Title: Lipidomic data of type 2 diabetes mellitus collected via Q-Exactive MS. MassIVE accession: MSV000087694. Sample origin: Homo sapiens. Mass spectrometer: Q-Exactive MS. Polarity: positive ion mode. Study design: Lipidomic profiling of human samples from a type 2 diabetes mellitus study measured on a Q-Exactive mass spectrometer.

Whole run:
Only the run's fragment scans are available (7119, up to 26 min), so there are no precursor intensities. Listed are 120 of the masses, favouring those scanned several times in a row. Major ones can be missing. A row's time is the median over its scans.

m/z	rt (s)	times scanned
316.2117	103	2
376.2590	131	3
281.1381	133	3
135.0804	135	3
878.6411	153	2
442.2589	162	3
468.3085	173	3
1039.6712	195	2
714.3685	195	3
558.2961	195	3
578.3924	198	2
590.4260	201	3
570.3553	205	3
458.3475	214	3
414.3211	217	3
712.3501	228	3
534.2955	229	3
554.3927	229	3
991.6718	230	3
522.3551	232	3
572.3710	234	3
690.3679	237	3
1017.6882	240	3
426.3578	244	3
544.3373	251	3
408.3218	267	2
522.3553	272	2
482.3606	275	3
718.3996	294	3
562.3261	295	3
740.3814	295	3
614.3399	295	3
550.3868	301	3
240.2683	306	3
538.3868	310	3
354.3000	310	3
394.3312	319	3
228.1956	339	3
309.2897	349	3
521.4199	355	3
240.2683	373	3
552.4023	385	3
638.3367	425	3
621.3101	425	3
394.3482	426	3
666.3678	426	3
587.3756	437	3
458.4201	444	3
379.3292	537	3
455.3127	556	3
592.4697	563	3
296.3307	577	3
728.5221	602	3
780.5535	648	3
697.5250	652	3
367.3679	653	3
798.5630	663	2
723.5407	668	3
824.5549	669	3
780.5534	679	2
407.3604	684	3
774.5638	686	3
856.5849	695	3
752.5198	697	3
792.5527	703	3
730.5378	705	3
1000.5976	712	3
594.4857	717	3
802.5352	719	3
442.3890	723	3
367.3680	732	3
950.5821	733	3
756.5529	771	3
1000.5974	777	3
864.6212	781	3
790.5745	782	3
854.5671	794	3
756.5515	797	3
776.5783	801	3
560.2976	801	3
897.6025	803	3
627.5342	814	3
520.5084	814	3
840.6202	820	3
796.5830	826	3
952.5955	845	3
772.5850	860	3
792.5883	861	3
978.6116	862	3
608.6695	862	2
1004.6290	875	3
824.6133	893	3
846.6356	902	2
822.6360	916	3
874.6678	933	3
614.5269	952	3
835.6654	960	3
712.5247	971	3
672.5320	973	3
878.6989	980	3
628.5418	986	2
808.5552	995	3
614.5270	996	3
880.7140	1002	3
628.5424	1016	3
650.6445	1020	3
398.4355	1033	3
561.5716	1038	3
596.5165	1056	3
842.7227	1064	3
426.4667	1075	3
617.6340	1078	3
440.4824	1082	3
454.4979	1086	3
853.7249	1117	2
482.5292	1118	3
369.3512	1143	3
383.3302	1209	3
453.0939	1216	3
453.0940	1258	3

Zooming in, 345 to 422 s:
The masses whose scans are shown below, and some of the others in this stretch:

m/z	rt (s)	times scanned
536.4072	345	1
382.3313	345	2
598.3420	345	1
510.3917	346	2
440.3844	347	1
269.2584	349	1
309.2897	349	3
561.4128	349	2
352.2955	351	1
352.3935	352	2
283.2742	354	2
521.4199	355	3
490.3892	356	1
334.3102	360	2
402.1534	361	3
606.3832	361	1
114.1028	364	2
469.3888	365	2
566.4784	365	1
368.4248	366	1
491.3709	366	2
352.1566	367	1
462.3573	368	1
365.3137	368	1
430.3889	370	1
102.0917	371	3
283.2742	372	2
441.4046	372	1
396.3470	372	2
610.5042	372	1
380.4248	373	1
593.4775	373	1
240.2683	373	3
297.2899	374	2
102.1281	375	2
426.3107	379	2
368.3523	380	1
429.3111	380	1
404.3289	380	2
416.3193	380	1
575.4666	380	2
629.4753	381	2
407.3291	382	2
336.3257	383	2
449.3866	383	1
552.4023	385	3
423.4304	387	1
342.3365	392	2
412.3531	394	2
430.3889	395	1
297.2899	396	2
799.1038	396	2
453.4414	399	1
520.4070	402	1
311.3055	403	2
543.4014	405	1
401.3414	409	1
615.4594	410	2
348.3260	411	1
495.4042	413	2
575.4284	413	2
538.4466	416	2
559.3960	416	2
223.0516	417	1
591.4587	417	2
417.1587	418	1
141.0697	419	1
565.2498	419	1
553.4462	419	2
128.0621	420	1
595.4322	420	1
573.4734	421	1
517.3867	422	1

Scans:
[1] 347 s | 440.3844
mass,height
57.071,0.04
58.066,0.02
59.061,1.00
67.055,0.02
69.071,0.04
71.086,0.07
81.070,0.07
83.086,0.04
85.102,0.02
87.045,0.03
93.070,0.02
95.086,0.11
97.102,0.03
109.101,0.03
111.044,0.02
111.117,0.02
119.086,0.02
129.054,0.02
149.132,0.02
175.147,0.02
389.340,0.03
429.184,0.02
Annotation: By mass alone: 95.086 C7H11+, 81.070 C6H9+.

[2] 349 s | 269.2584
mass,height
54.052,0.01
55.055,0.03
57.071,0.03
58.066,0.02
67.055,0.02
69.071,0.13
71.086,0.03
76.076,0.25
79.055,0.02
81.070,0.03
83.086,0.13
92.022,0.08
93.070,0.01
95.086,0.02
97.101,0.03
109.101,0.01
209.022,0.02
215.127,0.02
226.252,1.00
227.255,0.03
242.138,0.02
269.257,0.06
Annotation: Best ion formula, uncertain: C16H33N2O+.

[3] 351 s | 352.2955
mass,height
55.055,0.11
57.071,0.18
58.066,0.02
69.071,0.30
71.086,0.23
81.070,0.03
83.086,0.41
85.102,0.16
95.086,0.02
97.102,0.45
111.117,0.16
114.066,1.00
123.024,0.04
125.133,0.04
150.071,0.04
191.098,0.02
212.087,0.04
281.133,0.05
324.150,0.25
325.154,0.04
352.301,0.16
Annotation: Best ion formula, uncertain: C20H38N3O2+.
Peaks:
  m/z 55.055 C4H7+
  m/z 57.071 C4H9+
  m/z 69.071 C5H9+
  m/z 71.086 C5H11+
  m/z 83.086 C6H11+
  m/z 85.102 C6H13+
  m/z 97.102 C7H13+
  m/z 111.117 C8H15+
  m/z 114.066 C4H8N3O+
  m/z 125.133 C9H17+
  m/z 352.301 C20H38N3O2+ (precursor)

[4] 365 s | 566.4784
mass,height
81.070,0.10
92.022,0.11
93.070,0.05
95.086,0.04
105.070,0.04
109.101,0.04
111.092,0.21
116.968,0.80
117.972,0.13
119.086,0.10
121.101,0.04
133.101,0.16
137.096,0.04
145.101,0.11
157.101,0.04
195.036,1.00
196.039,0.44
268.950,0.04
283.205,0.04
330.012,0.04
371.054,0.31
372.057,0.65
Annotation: By mass alone: 119.086 C9H11+, 111.092 C6H11N2+, 93.070 C7H9+, 81.070 C6H9+.

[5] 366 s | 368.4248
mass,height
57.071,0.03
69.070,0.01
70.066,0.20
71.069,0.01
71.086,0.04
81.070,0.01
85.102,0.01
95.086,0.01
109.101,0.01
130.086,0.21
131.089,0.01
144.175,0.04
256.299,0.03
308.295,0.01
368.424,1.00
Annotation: Best ion formula, uncertain: C25H54N+.

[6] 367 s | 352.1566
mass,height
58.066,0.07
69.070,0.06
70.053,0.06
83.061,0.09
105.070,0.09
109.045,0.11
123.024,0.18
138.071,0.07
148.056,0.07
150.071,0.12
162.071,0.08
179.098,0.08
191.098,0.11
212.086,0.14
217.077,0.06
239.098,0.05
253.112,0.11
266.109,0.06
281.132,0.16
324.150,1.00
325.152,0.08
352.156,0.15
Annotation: By mass alone: 105.070 C8H9+, 83.061 C4H7N2+, 69.070 C5H9+, 58.066 C3H8N+.

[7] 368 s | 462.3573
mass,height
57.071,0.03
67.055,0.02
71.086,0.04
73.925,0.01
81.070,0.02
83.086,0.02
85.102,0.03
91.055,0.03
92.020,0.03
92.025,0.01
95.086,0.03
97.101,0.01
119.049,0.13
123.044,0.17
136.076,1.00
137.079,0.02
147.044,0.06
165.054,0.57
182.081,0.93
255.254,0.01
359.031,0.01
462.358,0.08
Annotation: C28H48NO4+; most likely C28H47NO4 as [M+H]+. No structure assigned. Likely class: Carboxylic acids and derivatives.
Ranked candidates for C28H47NO4 [M+H]+:
  3-(4-hydroxyphenyl)-2-(nonadecanoylamino)propanoic acid, CCCCCCCCCCCCCCCCCCC(=O)NC(Cc1ccc(O)cc1)C(=O)O (in silico) (0.12)
  not listed (0.88)
Peaks:
  m/z 71.086 C5H11+
  m/z 119.049 C8H7O+
  m/z 123.044 C7H7O2+
  m/z 136.076 C8H10NO+
  m/z 147.044 C9H7O2+
  m/z 165.054 C9H9O3+
  m/z 182.081 C9H12NO3+
  m/z 462.358 C28H48NO4+ (precursor)

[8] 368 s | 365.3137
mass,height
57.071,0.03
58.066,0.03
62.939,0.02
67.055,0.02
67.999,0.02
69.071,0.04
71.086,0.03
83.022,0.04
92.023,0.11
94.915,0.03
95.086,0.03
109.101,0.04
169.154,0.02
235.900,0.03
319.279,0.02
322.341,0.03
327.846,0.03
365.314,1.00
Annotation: By mass alone: 109.101 C8H13+, 95.086 C7H11+, 71.086 C5H11+, 69.071 C5H9+, 67.055 C5H7+, 58.066 C3H8N+, 57.071 C4H9+.

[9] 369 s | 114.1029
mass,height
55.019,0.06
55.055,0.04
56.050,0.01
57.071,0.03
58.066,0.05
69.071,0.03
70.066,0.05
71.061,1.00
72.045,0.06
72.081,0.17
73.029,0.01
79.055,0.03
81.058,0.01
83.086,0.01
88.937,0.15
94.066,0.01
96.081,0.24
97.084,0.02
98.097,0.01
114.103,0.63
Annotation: C5H12N3+; most likely C5H11N3 as [M+H]+. No structure assigned.
Peaks:
  m/z 55.055 C4H7+ loss of CH5N3
  m/z 58.066 C3H8N+ loss of C2H4N2
  m/z 70.066 C4H8N+ loss of CH4N2
  m/z 71.061 C3H7N2+ loss of C2H5N
  m/z 72.081 C4H10N+ loss of CH2N2
  m/z 114.103 C5H12N3+ (precursor)

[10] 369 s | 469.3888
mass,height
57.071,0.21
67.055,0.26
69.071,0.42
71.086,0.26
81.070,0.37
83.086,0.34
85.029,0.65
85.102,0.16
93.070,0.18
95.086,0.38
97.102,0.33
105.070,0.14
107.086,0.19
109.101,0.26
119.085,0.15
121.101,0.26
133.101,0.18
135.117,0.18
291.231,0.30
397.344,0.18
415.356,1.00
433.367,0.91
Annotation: Best ion formula, uncertain: C28H53O5+. This scan alone may not settle the call.
Peaks:
  m/z 57.071 C4H9+
  m/z 67.055 C5H7+
  m/z 69.071 C5H9+
  m/z 71.086 C5H11+
  m/z 81.070 C6H9+
  m/z 83.086 C6H11+
  m/z 85.029 C4H5O2+
  m/z 85.102 C6H13+
  m/z 93.070 C7H9+
  m/z 95.086 C7H11+
  m/z 97.102 C7H13+
  m/z 105.070 C8H9+
  m/z 107.086 C8H11+
  m/z 109.101 C8H13+
  m/z 119.085 C9H11+
  m/z 121.101 C9H13+
  m/z 133.101 C10H13+
  m/z 135.117 C10H15+
  m/z 433.367 C28H49O3+ loss of 2 H2O

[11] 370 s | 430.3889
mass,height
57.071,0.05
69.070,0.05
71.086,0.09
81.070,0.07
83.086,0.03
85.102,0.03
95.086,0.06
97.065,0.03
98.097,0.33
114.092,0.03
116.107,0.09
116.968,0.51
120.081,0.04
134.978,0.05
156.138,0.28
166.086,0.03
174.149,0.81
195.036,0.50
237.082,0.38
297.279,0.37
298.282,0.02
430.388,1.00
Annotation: C25H52NO4+; most likely C25H51NO4 as [M+H]+. No structure assigned. Likely class: Fatty Acyls.
Ranked candidates for C25H51NO4 [M+H]+:
  CCCCCCCCCCCCCCCC(=O)OC(C)CN(CC(C)O)CC(C)O (in silico) (0.17)
  not listed (0.83)
Peaks:
  m/z 57.071 C4H9+
  m/z 69.070 C5H9+
  m/z 71.086 C5H11+
  m/z 81.070 C6H9+
  m/z 95.086 C7H11+
  m/z 98.097 C6H12N+
  m/z 116.107 C6H14NO+
  m/z 120.081 C8H10N+
  m/z 156.138 C9H18NO+
  m/z 174.149 C9H20NO2+
  m/z 297.279 C19H37O2+
  m/z 430.388 C25H52NO4+ (precursor)

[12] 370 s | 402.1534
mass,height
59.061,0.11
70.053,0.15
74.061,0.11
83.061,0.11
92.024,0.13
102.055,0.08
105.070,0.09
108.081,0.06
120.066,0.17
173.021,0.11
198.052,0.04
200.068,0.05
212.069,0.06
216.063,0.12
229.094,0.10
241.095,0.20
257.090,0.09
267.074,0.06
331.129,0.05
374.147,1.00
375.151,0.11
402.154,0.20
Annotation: By mass alone: 120.066 C4H10NO3+, 108.081 C7H10N+, 105.070 C8H9+, 102.055 C4H8NO2+, 83.061 C4H7N2+, 74.061 C3H8NO+, 59.061 C2H7N2+.

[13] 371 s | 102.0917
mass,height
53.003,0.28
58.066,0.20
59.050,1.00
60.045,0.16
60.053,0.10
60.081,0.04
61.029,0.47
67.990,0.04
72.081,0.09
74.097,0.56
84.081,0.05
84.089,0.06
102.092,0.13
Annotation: Best ion formula, uncertain: C5H12NO+. Possibly formed in the source.
Peaks:
  m/z 58.066 C3H8N+ loss of C2H4O
  m/z 59.050 C3H7O+ loss of C2H5N
  m/z 60.045 C2H6NO+ loss of C3H6
  m/z 72.081 C4H10N+ loss of CH2O
  m/z 74.097 C4H12N+ loss of CO
  m/z 84.081 C5H10N+ loss of H2O
  m/z 102.092 C5H12NO+ (precursor)

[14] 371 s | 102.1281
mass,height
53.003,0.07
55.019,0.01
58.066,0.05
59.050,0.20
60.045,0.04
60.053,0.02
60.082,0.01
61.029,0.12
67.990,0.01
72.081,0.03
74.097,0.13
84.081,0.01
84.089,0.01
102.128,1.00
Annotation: Best ion formula, uncertain: C6H16N+.

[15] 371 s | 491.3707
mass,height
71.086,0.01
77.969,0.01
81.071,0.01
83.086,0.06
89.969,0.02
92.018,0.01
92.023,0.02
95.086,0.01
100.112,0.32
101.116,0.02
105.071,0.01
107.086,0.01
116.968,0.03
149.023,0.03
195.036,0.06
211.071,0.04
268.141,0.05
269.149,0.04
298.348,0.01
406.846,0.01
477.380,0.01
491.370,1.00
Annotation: Best ion formula, uncertain: C28H52NaO5+. Another ion of the same compound would help confirm this.

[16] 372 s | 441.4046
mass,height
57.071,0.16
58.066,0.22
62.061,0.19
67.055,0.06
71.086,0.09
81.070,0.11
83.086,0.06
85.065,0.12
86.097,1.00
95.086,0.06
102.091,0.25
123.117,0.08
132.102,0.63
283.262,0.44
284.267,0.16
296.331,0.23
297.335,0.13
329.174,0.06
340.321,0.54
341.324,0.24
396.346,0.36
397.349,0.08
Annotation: Tentatively the lipid FA 20:1 amide of leucine (C26H49NO3, [M+NH4]+).
Peaks:
  m/z 57.071 C4H9+
  m/z 58.066 C3H8N+
  m/z 62.061 C2H8NO+
  m/z 67.055 C5H7+
  m/z 71.086 C5H11+
  m/z 81.070 C6H9+
  m/z 83.086 C6H11+
  m/z 85.065 C5H9O+
  m/z 86.097 C5H12N+
  m/z 95.086 C7H11+
  m/z 102.091 C5H12NO+
  m/z 123.117 C9H15+
  m/z 132.102 C6H14NO2+
  m/z 340.321 C21H42NO2+

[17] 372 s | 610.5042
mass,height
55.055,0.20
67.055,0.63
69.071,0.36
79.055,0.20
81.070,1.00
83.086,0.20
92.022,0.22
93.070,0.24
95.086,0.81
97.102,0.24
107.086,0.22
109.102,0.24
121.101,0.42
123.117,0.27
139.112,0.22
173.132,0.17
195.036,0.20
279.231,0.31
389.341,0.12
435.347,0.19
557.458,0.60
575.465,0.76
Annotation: Best ion formula, uncertain: C36H68NO6+.
Peaks:
  m/z 55.055 C4H7+
  m/z 67.055 C5H7+
  m/z 69.071 C5H9+
  m/z 79.055 C6H7+
  m/z 81.070 C6H9+
  m/z 83.086 C6H11+
  m/z 93.070 C7H9+
  m/z 95.086 C7H11+
  m/z 97.102 C7H13+
  m/z 107.086 C8H11+
  m/z 109.102 C8H13+
  m/z 121.101 C9H13+
  m/z 123.117 C9H15+
  m/z 139.112 C9H15O+
  m/z 389.341 C26H45O2+
  m/z 557.458 C36H61O4+ loss of 2 H2O + NH3

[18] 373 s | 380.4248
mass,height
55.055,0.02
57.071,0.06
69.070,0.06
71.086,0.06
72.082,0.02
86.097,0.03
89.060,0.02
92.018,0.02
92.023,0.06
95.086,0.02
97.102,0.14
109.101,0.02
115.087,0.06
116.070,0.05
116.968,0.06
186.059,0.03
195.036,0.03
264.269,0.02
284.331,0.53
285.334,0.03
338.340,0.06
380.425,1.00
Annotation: Composition C26H54N+; not identified further.

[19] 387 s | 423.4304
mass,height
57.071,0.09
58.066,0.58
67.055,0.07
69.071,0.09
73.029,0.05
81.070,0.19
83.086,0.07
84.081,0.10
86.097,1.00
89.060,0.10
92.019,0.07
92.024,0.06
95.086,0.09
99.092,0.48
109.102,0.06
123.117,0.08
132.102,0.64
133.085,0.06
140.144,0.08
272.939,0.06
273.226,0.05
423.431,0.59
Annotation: C27H55N2O+; most likely C27H54N2O as [M+H]+. No structure assigned. This scan alone may not settle the call.
Ranked candidates for C27H54N2O [M+H]+:
  N-(2,2,6,6-tetramethylpiperidin-4-yl)octadecanamide, CCCCCCCCCCCCCCCCCC(=O)NC1CC(C)(C)NC(C)(C)C1 (0.32)
  not listed (0.68)
Peaks:
  m/z 57.071 C4H9+
  m/z 58.066 C3H8N+
  m/z 67.055 C5H7+
  m/z 69.071 C5H9+
  m/z 81.070 C6H9+
  m/z 83.086 C6H11+
  m/z 84.081 C5H10N+
  m/z 86.097 C5H12N+
  m/z 95.086 C7H11+
  m/z 99.092 C5H11N2+
  m/z 109.102 C8H13+
  m/z 123.117 C9H15+
  m/z 140.144 C9H18N+
  m/z 423.431 C27H55N2O+ (precursor)

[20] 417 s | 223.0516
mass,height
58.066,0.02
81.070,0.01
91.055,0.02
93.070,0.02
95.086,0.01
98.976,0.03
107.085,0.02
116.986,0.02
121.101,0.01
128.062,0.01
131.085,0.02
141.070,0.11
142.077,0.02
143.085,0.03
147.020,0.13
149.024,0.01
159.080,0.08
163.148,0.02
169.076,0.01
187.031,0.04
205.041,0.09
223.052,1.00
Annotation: Losses from the precursor: H2O to 205.041, 2 H2O to 187.031, HPO3 to 143.085. By mass alone: 143.085 C11H11+, 141.070 C11H9+, 131.085 C10H11+, 107.085 C8H11+, 95.086 C7H11+, 93.070 C7H9+, 91.055 C7H7+, 81.070 C6H9+, 58.066 C3H8N+.

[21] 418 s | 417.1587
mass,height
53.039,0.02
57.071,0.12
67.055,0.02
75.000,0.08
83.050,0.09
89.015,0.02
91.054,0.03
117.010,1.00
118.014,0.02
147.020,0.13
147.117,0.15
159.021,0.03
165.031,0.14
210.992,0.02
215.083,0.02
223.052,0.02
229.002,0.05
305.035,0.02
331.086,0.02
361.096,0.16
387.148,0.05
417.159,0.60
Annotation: [M+H]+ of C19H30O6P2; a weak lead is CC(C)(C)c1ccc(OP2OCC3(COP(O)OC3)CO2)c(C(C)(C)C)c1 or something close to it.
Ranked candidates for C19H30O6P2 [M+H]+:
  CC(C)(C)c1ccc(OP2OCC3(COP(O)OC3)CO2)c(C(C)(C)C)c1 (0.42)
  CCCCOP1OCC2(CO1)COP(Oc1ccc(C(C)(C)C)cc1)OC2 (in silico) (0.03)
  not listed (0.55)
Peaks:
  m/z 57.071 C4H9+
  m/z 83.050 C5H7O+
  m/z 147.020 C5H8O3P+
  m/z 147.117 C11H15+
  m/z 417.159 C19H31O6P2+ (precursor)

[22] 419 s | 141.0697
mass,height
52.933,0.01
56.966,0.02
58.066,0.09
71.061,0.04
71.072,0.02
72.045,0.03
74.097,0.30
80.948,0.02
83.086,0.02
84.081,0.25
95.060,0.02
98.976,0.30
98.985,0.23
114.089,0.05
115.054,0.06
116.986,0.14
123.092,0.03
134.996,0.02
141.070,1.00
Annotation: No annotation.

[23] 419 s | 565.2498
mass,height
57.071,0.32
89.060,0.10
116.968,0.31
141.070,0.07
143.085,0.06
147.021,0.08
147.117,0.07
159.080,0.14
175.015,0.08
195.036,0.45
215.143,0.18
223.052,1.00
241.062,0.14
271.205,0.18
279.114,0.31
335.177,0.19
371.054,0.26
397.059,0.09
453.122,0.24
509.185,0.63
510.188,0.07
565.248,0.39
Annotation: By mass alone: 159.080 C11H11O+, 147.117 C11H15+, 143.085 C11H11+, 141.070 C11H9+, 89.060 C4H9O2+.

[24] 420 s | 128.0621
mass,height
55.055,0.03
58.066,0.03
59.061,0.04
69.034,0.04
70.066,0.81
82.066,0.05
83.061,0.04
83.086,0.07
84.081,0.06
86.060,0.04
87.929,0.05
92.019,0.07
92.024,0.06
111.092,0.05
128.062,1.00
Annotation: Unknown.

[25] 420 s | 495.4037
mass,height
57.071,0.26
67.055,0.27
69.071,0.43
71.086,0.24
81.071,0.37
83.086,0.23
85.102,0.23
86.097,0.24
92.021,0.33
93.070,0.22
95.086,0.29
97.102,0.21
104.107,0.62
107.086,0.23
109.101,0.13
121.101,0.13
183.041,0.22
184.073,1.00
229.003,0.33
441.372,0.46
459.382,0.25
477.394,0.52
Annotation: Losses from the precursor: H2O to 477.394. By mass alone: 121.101 C9H13+, 109.101 C8H13+, 107.086 C8H11+, 104.107 C5H14NO+, 97.102 C7H13+, 95.086 C7H11+, 93.070 C7H9+, 86.097 C5H12N+, 85.102 C6H13+, 83.086 C6H11+, 81.071 C6H9+, 71.086 C5H11+, 69.071 C5H9+, 67.055 C5H7+.

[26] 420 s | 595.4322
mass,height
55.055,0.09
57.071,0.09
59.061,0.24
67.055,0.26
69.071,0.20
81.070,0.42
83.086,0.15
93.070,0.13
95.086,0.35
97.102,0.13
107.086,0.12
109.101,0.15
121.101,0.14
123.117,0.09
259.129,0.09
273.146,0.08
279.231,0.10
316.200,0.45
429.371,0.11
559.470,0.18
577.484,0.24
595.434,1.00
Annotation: Best ion formula, uncertain: C36H60NaO5+.
Ranked candidates for C36H60O5 [M+Na]+:
  CCCCCC=CCC=CCCCCCCCC(=O)OOC(=O)C(=O)CCCCCCC=CCC=CCCCCC (0.10)
  CCCCCCCCCCCCCC=CC=CC(=O)OOC(=O)C1=C(C=CCCCCCCCCCCCCC)O1 (0.06)
  CCC=CCC=CCC=CCCCCCCCC(=O)OOOC(=O)CCCCCCCC=CCC=CCCCCC (in silico) (0.03)
  not listed (0.81)
Peaks:
  m/z 55.055 C4H7+
  m/z 57.071 C4H9+
  m/z 67.055 C5H7+
  m/z 69.071 C5H9+
  m/z 81.070 C6H9+
  m/z 83.086 C6H11+
  m/z 93.070 C7H9+
  m/z 95.086 C7H11+
  m/z 97.102 C7H13+
  m/z 107.086 C8H11+
  m/z 109.101 C8H13+
  m/z 121.101 C9H13+
  m/z 123.117 C9H15+
  m/z 279.231 C16H32NaO2+
  m/z 429.371 C27H50NaO2+
  m/z 595.434 C36H60NaO5+ (precursor)

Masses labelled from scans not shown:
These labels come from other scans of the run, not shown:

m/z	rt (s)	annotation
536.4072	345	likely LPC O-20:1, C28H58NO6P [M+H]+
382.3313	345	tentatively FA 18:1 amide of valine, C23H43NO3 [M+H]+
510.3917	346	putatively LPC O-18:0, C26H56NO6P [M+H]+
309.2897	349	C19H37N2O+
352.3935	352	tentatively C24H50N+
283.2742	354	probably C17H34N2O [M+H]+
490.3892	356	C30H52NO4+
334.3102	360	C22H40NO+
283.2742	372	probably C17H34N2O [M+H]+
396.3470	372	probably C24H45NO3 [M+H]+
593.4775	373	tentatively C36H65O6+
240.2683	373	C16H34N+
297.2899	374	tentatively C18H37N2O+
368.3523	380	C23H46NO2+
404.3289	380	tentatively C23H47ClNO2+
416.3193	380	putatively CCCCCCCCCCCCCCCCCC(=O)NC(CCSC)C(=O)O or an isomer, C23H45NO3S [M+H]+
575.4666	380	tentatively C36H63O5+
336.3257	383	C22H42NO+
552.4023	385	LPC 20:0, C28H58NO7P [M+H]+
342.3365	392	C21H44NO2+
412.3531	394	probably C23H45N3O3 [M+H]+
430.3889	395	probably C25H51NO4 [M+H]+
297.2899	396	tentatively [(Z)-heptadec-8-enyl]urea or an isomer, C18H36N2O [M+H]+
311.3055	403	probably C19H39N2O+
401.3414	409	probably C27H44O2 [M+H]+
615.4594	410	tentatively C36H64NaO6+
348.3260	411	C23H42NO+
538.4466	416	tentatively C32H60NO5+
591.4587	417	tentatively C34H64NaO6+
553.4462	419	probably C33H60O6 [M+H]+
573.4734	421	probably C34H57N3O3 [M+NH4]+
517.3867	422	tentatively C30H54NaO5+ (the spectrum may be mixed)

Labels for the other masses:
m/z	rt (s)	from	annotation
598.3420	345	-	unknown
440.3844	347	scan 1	unknown
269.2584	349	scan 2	tentatively C16H33N2O+
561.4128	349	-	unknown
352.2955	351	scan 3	tentatively C20H38N3O2+
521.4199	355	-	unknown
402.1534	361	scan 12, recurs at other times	unknown (perhaps background, or a peak's tail)
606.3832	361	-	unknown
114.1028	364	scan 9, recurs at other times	probably C5H11N3 [M+H]+ (perhaps background, or a peak's tail)
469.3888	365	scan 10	tentatively C28H53O5+
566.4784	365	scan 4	unknown
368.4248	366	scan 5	tentatively C25H54N+
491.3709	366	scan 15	tentatively C28H52NaO5+
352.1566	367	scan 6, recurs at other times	unknown (perhaps background, or a peak's tail)
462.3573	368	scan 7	probably C28H47NO4 [M+H]+
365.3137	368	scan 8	unknown
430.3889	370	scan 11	probably C25H51NO4 [M+H]+
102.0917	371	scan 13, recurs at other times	tentatively C5H12NO+ (perhaps background, or a peak's tail)
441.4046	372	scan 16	tentatively FA 20:1 amide of leucine, C26H49NO3 [M+NH4]+
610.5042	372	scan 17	tentatively C36H68NO6+
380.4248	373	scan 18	probably C26H54N+
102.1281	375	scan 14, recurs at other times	tentatively C6H16N+ (perhaps background, or a peak's tail)
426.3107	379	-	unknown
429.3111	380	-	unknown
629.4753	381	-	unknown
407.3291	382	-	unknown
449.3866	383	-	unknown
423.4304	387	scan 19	probably C27H54N2O [M+H]+
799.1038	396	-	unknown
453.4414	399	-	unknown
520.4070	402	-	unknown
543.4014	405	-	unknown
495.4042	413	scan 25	unknown
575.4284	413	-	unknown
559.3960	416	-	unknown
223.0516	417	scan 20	unknown
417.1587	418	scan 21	tentatively CC(C)(C)c1ccc(OP2OCC3(COP(O)OC3)CO2)c(C(C)(C)C)c1 or an isomer, C19H30O6P2 [M+H]+, usually a lab contaminant
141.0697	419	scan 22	unknown
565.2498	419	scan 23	unknown
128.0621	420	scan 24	unknown
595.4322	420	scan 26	tentatively C36H60NaO5+